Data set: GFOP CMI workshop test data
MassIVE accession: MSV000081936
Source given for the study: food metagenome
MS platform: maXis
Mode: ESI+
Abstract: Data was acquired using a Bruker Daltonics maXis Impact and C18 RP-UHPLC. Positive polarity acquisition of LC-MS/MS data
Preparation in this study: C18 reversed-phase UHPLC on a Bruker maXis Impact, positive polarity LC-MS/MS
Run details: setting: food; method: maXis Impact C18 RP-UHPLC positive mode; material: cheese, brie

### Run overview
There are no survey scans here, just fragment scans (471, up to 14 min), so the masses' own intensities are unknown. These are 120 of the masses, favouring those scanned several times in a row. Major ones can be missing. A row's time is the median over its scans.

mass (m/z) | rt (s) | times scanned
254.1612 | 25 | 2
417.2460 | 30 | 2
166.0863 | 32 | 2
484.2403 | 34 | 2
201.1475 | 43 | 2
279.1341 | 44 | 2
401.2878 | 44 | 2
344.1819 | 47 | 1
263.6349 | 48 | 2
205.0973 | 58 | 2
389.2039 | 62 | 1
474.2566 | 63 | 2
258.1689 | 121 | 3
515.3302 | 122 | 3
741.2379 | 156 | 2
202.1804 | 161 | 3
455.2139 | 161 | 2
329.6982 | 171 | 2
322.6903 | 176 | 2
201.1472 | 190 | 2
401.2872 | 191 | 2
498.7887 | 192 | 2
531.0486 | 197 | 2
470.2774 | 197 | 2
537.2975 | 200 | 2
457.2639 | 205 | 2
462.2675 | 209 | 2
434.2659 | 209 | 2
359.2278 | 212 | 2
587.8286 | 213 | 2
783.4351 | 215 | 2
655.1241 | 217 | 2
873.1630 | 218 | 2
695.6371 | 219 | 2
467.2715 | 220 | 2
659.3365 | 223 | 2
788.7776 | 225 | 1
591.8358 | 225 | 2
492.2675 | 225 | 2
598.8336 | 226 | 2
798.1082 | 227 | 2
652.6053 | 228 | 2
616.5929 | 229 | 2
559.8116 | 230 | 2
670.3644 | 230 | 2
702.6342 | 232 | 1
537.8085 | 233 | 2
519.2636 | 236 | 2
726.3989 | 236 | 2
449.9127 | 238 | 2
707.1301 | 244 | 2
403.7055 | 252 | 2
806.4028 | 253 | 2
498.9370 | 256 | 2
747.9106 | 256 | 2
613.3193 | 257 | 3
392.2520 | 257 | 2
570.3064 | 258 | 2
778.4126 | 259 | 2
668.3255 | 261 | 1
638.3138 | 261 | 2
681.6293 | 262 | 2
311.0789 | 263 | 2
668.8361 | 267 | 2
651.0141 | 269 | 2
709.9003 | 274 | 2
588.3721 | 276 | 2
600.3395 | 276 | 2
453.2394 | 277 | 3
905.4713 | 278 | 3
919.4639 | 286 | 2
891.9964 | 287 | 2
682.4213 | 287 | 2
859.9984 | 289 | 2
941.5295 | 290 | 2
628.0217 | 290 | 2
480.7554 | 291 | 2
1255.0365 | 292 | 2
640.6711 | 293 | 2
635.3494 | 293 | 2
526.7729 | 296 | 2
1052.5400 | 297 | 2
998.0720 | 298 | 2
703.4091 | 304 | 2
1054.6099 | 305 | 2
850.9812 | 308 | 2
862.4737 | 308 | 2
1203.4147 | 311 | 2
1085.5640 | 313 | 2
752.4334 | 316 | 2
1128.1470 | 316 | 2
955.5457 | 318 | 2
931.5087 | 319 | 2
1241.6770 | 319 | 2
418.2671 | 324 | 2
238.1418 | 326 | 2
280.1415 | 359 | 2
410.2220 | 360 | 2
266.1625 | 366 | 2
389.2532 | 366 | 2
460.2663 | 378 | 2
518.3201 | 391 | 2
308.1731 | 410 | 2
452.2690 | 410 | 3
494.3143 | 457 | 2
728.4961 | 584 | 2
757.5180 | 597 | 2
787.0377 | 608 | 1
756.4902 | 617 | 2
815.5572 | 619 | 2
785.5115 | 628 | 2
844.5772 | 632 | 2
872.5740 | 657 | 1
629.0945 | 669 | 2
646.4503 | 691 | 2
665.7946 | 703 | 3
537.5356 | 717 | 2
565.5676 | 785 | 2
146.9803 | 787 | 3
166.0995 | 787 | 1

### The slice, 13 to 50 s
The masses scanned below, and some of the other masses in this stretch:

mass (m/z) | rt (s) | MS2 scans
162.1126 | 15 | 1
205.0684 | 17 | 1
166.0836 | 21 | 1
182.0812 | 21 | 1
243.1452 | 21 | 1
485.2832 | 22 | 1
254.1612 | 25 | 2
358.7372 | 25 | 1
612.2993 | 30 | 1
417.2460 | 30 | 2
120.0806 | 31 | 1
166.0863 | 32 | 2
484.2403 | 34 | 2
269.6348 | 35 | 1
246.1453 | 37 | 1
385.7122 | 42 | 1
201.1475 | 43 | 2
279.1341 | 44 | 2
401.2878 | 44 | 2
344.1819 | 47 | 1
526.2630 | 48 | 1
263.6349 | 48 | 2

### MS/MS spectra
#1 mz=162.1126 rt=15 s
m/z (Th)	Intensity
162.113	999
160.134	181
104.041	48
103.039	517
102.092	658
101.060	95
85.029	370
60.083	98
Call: Composition C7H16NO3+; not identified further.
Peaks:
  162.113: C7H16NO3+ precursor
  103.039: C4H7O3+ (C3H9N lost)
  102.092: C5H12NO+ (C2H4O2 lost)
  101.060: C5H9O2+ (C2H7NO lost)
  85.029: C4H5O2+

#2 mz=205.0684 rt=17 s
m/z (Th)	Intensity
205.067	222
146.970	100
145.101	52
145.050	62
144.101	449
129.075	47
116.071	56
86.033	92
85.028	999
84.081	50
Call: [M+Na]+ of C6H14O6; probably Mannitol, OCC(O)C(O)C(O)C(O)CO or a near isomer. Likely class: Organooxygen compounds.
Peaks:
  205.067: C6H14NaO6+ precursor
  145.050: C6H9O4+
  85.028: C4H5O2+

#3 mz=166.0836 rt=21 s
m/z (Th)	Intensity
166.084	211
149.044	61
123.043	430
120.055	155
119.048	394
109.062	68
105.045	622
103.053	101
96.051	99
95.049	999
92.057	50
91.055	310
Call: Small ions: 120.055 C6H6N3+, 105.045 C6H5N2+, 91.055 C7H7+. Commonly read as 91.055 (benzyl or tropylium), though other structures fit. No confident formula. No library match.

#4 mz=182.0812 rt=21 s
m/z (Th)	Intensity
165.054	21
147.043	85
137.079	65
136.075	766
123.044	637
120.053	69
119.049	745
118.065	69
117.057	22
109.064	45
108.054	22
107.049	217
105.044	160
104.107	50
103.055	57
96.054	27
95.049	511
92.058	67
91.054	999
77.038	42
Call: Level 2: Tyrosine | C9H11NO3 | [M+H]+ | NC(Cc1ccc(O)cc1)C(=O)O No standard was run, so an isomer is possible. Belongs to Organic acids and derivatives > Carboxylic acids and derivatives.
Peaks:
  165.054: C9H9O3+ (NH3 lost)
  147.043: C9H7O2+ (H2O + NH3 lost)
  136.075: C8H10NO+ tyrosine immonium
  123.044: C7H7O2+ (C2H5NO lost)
  119.049: C8H7O+ (CH5NO2 lost)
  118.065: C8H8N+ (CH2O2 + H2O lost)
  109.064: C7H9O+ (*Cc1ccc(O)cc1)
  107.049: C7H7O+ hydroxybenzyl
  103.055: C8H7+ (CH5NO3 lost)
  95.049: C6H7O+ (*c1ccc(O)cc1)
  91.054: C7H7+ benzyl/tropylium
  77.038: C6H5+ phenyl

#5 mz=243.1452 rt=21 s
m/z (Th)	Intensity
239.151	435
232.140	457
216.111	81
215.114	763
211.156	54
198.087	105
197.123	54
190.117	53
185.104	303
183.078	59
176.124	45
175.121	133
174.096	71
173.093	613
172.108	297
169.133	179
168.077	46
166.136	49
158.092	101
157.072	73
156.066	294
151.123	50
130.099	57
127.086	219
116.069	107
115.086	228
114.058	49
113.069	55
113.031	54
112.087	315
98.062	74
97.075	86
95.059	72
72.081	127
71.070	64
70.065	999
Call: Neutral losses: C2H4 to 215.114, C2H7N to 198.087. Small ions: 158.092 C6H12N3O2+, 156.066 C7H10NO3+, 151.123 C9H15N2+, 115.086 C5H11N2O+, 97.075 C5H9N2+, 72.081 C4H10N+, 70.065 C4H8N+. Commonly read as 70.065 (proline immonium), though other structures fit. No confident formula. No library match.

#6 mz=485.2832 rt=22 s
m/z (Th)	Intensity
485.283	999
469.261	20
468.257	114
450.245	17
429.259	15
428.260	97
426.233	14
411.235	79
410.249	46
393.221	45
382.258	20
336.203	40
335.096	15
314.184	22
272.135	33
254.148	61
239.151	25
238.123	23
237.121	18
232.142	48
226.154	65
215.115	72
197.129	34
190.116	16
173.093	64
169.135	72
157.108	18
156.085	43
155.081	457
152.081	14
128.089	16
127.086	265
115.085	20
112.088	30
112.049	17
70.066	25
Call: Ion C20H37N8O6+, likely [M+H]+ of C20H36N8O6; structure open. Likely class: Polypeptides.
Peaks:
  485.283: C20H37N8O6+ precursor
  468.257: C20H34N7O6+ (NH3 lost)
  428.260: C18H34N7O5+ (C2H3NO lost)
  411.235: C18H31N6O5+ (C2H6N2O lost)
  410.249: C18H32N7O4+ (C2H5NO2 lost)
  393.221: C13H29N8O6+ (C7H8 lost)
  336.203: C16H26N5O3+
  272.135: C10H18N5O4+
  254.148: C12H20N3O3+
  226.154: C11H20N3O2+
  197.129: C10H17N2O2+
  155.081: C7H11N2O2+
  127.086: C6H11N2O+
  70.066: C4H8N+
Ranked candidates for C20H36N8O6 [M+H]+:
  CC(C)C(NC(=O)C1CCCN1C(=O)CN)C(=O)NC(CCCNC(=N)N)C(=O)NCC(=O)O (in silico), p=16%
  something else, p=84%

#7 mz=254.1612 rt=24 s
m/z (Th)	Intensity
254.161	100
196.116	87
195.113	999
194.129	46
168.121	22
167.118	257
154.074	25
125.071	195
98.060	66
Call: Tentatively Verpacamide A, NC(N)=NCCCC1NC(=O)C2CCCN2C1=O or a related isomer (C11H19N5O2, [M+H]+).
Peaks:
  254.161: C11H20N5O2+ precursor
  195.113: C10H15N2O2+ (CH5N3 lost)
  194.129: C10H16N3O+ (CH4N2O lost)
  167.118: C9H15N2O+ (C2H5N3O lost)
  125.071: C6H9N2O+
  98.060: C5H8NO+

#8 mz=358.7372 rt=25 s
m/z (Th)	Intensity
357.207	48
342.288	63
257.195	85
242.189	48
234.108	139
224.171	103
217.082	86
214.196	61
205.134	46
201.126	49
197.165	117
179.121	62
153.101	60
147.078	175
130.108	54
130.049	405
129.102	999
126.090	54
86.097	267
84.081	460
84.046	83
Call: Small ions: 130.049 C5H8NO3+, 86.097 C5H12N+, 84.081 C5H10N+. Commonly read as 86.097 (leucine or isoleucine immonium), 84.081 (lysine or pipecolate immonium), though other structures fit. No confident formula. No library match.

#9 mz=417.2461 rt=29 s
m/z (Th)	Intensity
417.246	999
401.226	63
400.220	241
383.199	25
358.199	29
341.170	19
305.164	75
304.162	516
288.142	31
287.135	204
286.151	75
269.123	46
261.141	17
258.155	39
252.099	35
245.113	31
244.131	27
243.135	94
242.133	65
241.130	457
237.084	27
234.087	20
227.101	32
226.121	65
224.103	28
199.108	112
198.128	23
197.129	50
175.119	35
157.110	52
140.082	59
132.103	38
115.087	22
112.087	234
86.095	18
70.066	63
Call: Tentatively Arg-Glu-Ile, CCC(C)C(NC(=O)C(CCC(=O)O)NC(=O)C(N)CCCN=C(N)N)C(=O)O or a related isomer (C17H32N6O6, [M+H]+).
Peaks:
  417.246: C17H33N6O6+ precursor
  400.220: C17H30N5O6+ (NH3 lost)
  304.162: C11H22N5O5+
  287.135: C11H19N4O5+
  286.151: C11H20N5O4+
  269.123: C11H17N4O4+
  258.155: C10H20N5O3+
  245.113: C10H17N2O5+
  237.084: C6H13N4O6+
  224.103: C10H14N3O3+
  199.108: C9H15N2O3+
  198.128: C14H16N+
  197.129: C10H17N2O2+
  175.119: C6H15N4O2+
  140.082: C6H10N3O+
  115.087: C5H11N2O+
  112.087: C5H10N3+
Ranked candidates for C17H32N6O6 [M+H]+:
  Arg-Glu-Ile, CCC(C)C(NC(=O)C(CCC(=O)O)NC(=O)C(N)CCCN=C(N)N)C(=O)O, p=16%
  Arg-Glu-Leu, CC(C)CC(NC(=O)C(CCC(=O)O)NC(=O)C(N)CCCN=C(N)N)C(=O)O, p=10%
  something else, p=74%

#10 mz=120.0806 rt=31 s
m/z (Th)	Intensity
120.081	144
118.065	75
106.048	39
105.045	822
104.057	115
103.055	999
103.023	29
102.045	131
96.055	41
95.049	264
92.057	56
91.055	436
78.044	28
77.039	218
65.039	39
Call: Composition C8H10N+; not identified further. May be an in-source fragment.
Peaks:
  120.081: C8H10N+ precursor
  103.055: C8H7+ (NH3 lost)
  102.045: C8H6+•
  91.055: C7H7+ (CH3N lost)
  77.039: C6H5+ (C2H5N lost)

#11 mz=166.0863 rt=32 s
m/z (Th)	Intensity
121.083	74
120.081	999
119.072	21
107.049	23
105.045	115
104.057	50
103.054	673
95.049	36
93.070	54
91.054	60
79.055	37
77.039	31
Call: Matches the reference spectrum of Phenylalanine. Formula C9H11NO2, ion [M+H]+, structure NC(Cc1ccccc1)C(=O)O. Compound class: Carboxylic acids and derivatives.
Peaks:
  120.081: C8H10N+ phenylalanine immonium
  103.054: C8H7+ (CH5NO2 lost)
  95.049: C6H7O+ (C3H5NO lost)
  93.070: C7H9+ (*Cc1ccccc1)
  91.054: C7H7+ benzyl/tropylium
  79.055: C6H7+ (*c1ccccc1)

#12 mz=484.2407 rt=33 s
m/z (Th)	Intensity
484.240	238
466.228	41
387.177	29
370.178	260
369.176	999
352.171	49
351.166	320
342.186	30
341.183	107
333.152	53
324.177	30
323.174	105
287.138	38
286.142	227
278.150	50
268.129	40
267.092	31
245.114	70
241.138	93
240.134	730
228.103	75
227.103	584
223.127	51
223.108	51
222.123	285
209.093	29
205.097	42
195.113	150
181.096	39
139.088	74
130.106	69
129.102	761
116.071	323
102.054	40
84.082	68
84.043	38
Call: Ion C21H34N5O8+, likely [M+H]+ of C21H33N5O8; structure open.
Peaks:
  484.240: C21H34N5O8+ precursor
  466.228: C21H32N5O7+ (H2O lost)
  369.176: C16H25N4O6+
  351.166: C16H23N4O5+
  323.174: C20H23N2O2+
  286.142: C17H20NO3+
  278.150: C14H20N3O3+
  268.129: C12H18N3O4+
  245.114: C10H17N2O5+
  240.134: C11H18N3O3+
  227.103: C10H15N2O4+
  223.108: C11H15N2O3+
  222.123: C11H16N3O2+
  205.097: C11H13N2O2+
  195.113: C10H15N2O2+
  129.102: C6H13N2O+
  116.071: C5H10NO2+
  102.054: C4H8NO2+
Ranked candidates:
  NCCCCC(NC(=O)C1CCC(=O)N1)C(=O)NC(CCC(=O)O)C(=O)N1CCCC1C(=O)O as [M+H]+ (in silico), p=7%
  NCCCCC(NC(=O)C(N)CCC(=O)O)C(=O)NC(CCC(=O)O)C(=O)N1CCCC1C(=O)O as [M+H-H2O]+ (in silico), p=5%
  something else, p=88%

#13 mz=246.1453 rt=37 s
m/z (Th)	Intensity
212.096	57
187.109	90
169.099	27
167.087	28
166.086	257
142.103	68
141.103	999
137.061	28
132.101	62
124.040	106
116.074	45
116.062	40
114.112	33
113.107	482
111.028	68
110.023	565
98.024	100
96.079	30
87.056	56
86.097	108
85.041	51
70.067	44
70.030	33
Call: Tentatively Asn-Leu, CC(C)CC(NC(=O)C(N)CC(N)=O)C(=O)O or a related isomer (C10H19N3O4, [M+H]+).
Peaks:
  166.086: C9H12NO2+
  141.103: C7H13N2O+
  124.040: C6H6NO2+
  113.107: C6H13N2+
  110.023: C5H4NO2+
  98.024: C4H4NO2+
  87.056: C3H7N2O+
  86.097: C5H12N+

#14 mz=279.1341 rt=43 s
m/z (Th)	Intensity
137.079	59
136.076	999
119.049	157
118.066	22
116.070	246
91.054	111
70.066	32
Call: [M+H]+ of tyrosyl-proline (C14H18N2O4); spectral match. NC(Cc1ccc(O)cc1)C(=O)N1CCCC1C(=O)O.
Peaks:
  136.076: C8H10NO+ tyrosine immonium
  119.049: C8H7O+
  118.066: C8H8N+
  116.070: C5H10NO2+ (*N1CCCC1C(=O)O)
  91.054: C7H7+ benzyl/tropylium

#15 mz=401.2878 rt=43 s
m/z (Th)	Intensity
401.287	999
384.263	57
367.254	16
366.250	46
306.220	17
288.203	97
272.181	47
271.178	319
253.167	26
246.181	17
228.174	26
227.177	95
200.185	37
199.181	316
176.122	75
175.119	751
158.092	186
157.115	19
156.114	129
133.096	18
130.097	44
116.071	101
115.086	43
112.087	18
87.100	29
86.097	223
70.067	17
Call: [M+H]+ of C18H36N6O4: isoleucylleucylarginine, CCC(C)C(N)C(=O)NC(CC(C)C)C(=O)NC(CCCN=C(N)N)C(=O)O, or an isomer much like it. Likely class: Polypeptides.
Peaks:
  401.287: C18H37N6O4+ precursor
  366.250: C18H32N5O3+ (H2O + NH3 lost)
  288.203: C12H26N5O3+
  199.181: C11H23N2O+
  175.119: C6H15N4O2+
  158.092: C6H12N3O2+
  130.097: C5H12N3O+
  116.071: C5H10NO2+
  115.086: C5H11N2O+
  86.097: C5H12N+

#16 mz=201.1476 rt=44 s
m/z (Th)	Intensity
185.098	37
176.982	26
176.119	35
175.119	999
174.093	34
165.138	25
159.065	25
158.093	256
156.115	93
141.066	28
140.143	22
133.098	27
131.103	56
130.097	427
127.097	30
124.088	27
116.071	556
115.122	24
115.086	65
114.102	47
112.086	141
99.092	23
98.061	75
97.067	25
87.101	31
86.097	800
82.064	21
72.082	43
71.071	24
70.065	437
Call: Small ions: 130.097 C5H12N3O+. No confident formula. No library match.

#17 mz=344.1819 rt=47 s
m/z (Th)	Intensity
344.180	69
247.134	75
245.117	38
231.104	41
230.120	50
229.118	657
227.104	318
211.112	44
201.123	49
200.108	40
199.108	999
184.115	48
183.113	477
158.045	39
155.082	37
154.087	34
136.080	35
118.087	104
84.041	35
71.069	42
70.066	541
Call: Ion C15H26N3O6+, likely [M+H]+ of C15H25N3O6; structure open.
Peaks:
  344.180: C15H26N3O6+ precursor
  229.118: C10H17N2O4+
  227.104: C13H13N3O+•
  201.123: C9H17N2O3+
  199.108: C9H15N2O3+
  183.113: C9H15N2O2+
  118.087: C5H12NO2+
  70.066: C4H8N+
Ranked candidates for C15H25N3O6 [M+H]+:
  Pro-Glu-Val, CC(C)C(NC(=O)C(CCC(=O)O)NC(=O)C1CCCN1)C(=O)O, p=20%
  something else, p=80%

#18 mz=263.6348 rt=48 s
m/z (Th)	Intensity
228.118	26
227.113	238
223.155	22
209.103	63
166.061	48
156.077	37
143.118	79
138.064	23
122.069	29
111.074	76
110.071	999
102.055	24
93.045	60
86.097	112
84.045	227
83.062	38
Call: No confident formula. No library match.

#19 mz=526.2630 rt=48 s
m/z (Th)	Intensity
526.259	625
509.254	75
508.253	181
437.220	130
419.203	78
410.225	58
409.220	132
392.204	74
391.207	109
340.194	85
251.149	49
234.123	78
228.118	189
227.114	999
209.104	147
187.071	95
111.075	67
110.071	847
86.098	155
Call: Ion C22H36N7O8+, likely [M+H]+ of C22H35N7O8; structure open. Likely class: Polypeptides.
Peaks:
  526.259: C22H36N7O8+ precursor
  508.253: C22H34N7O7+ (H2O lost)
  437.220: C15H31N7O8+•
  419.203: C19H27N6O5+
  234.123: C12H16N3O2+
  227.114: C9H15N4O3+
  110.071: C5H8N3+
Ranked candidates for C22H35N7O8 [M+H]+:
  CCC(C)C(NC(=O)CNC(=O)C(N)CCC(=O)O)C(=O)NC(Cc1cnc[nH]1)C(=O)NC(C)C(=O)O (in silico), p=14%
  CC(C)CC(NC(=O)CNC(=O)C(N)CCC(=O)O)C(=O)NC(Cc1cnc[nH]1)C(=O)NC(C)C(=O)O, p=8%
  something else, p=78%

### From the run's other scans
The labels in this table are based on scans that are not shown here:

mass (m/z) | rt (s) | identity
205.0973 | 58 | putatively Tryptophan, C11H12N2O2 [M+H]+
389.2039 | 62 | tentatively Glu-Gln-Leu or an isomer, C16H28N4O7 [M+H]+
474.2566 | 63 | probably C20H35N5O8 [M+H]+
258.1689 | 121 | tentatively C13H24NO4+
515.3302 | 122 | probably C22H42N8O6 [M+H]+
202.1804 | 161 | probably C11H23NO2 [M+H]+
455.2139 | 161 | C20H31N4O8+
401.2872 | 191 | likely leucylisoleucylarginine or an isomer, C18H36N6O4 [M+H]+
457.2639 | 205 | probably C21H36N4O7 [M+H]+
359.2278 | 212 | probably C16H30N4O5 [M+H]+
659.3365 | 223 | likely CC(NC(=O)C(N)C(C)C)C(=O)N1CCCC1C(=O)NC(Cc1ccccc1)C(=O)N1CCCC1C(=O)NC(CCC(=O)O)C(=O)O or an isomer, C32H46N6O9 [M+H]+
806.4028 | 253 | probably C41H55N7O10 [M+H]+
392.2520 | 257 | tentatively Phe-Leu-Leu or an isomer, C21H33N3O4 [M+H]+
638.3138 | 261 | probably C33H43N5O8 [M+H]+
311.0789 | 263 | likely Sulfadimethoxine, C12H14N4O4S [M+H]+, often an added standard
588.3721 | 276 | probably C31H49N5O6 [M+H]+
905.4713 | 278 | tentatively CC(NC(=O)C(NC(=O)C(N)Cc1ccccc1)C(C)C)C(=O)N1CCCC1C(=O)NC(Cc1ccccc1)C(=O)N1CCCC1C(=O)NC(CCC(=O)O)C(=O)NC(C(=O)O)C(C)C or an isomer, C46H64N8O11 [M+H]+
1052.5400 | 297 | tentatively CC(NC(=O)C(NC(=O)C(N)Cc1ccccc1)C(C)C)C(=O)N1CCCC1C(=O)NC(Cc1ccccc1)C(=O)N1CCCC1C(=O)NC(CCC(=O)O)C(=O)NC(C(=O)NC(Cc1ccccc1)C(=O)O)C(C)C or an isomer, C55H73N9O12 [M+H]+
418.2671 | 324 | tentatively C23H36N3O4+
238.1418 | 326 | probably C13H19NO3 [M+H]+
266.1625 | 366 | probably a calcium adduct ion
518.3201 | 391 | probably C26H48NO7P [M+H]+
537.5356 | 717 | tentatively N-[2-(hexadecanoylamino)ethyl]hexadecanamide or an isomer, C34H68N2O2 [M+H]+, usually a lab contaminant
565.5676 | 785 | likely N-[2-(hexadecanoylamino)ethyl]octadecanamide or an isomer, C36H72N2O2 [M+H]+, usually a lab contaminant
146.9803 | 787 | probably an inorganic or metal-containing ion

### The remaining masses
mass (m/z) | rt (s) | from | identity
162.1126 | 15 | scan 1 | C7H16NO3+
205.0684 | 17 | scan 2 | likely Mannitol or an isomer, C6H14O6 [M+Na]+
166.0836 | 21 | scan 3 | unknown
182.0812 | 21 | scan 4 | putatively Tyrosine, C9H11NO3 [M+H]+
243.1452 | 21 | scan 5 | unknown
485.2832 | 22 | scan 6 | probably C20H36N8O6 [M+H]+
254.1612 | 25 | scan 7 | tentatively Verpacamide A or an isomer, C11H19N5O2 [M+H]+
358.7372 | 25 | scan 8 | unknown
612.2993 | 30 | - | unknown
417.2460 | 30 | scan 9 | tentatively Arg-Glu-Ile or an isomer, C17H32N6O6 [M+H]+
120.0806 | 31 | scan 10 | C8H10N+
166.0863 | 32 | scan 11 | putatively Phenylalanine, C9H11NO2 [M+H]+
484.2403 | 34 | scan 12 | probably C21H33N5O8 [M+H]+
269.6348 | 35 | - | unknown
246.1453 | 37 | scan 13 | tentatively Asn-Leu or an isomer, C10H19N3O4 [M+H]+
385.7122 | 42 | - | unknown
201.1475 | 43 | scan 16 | unknown
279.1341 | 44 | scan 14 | putatively tyrosyl-proline, C14H18N2O4 [M+H]+
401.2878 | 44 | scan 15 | isoleucylleucylarginine or an isomer, C18H36N6O4 [M+H]+
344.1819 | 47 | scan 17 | probably C15H25N3O6 [M+H]+
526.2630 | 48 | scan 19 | probably C22H35N7O8 [M+H]+
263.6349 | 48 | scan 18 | unknown
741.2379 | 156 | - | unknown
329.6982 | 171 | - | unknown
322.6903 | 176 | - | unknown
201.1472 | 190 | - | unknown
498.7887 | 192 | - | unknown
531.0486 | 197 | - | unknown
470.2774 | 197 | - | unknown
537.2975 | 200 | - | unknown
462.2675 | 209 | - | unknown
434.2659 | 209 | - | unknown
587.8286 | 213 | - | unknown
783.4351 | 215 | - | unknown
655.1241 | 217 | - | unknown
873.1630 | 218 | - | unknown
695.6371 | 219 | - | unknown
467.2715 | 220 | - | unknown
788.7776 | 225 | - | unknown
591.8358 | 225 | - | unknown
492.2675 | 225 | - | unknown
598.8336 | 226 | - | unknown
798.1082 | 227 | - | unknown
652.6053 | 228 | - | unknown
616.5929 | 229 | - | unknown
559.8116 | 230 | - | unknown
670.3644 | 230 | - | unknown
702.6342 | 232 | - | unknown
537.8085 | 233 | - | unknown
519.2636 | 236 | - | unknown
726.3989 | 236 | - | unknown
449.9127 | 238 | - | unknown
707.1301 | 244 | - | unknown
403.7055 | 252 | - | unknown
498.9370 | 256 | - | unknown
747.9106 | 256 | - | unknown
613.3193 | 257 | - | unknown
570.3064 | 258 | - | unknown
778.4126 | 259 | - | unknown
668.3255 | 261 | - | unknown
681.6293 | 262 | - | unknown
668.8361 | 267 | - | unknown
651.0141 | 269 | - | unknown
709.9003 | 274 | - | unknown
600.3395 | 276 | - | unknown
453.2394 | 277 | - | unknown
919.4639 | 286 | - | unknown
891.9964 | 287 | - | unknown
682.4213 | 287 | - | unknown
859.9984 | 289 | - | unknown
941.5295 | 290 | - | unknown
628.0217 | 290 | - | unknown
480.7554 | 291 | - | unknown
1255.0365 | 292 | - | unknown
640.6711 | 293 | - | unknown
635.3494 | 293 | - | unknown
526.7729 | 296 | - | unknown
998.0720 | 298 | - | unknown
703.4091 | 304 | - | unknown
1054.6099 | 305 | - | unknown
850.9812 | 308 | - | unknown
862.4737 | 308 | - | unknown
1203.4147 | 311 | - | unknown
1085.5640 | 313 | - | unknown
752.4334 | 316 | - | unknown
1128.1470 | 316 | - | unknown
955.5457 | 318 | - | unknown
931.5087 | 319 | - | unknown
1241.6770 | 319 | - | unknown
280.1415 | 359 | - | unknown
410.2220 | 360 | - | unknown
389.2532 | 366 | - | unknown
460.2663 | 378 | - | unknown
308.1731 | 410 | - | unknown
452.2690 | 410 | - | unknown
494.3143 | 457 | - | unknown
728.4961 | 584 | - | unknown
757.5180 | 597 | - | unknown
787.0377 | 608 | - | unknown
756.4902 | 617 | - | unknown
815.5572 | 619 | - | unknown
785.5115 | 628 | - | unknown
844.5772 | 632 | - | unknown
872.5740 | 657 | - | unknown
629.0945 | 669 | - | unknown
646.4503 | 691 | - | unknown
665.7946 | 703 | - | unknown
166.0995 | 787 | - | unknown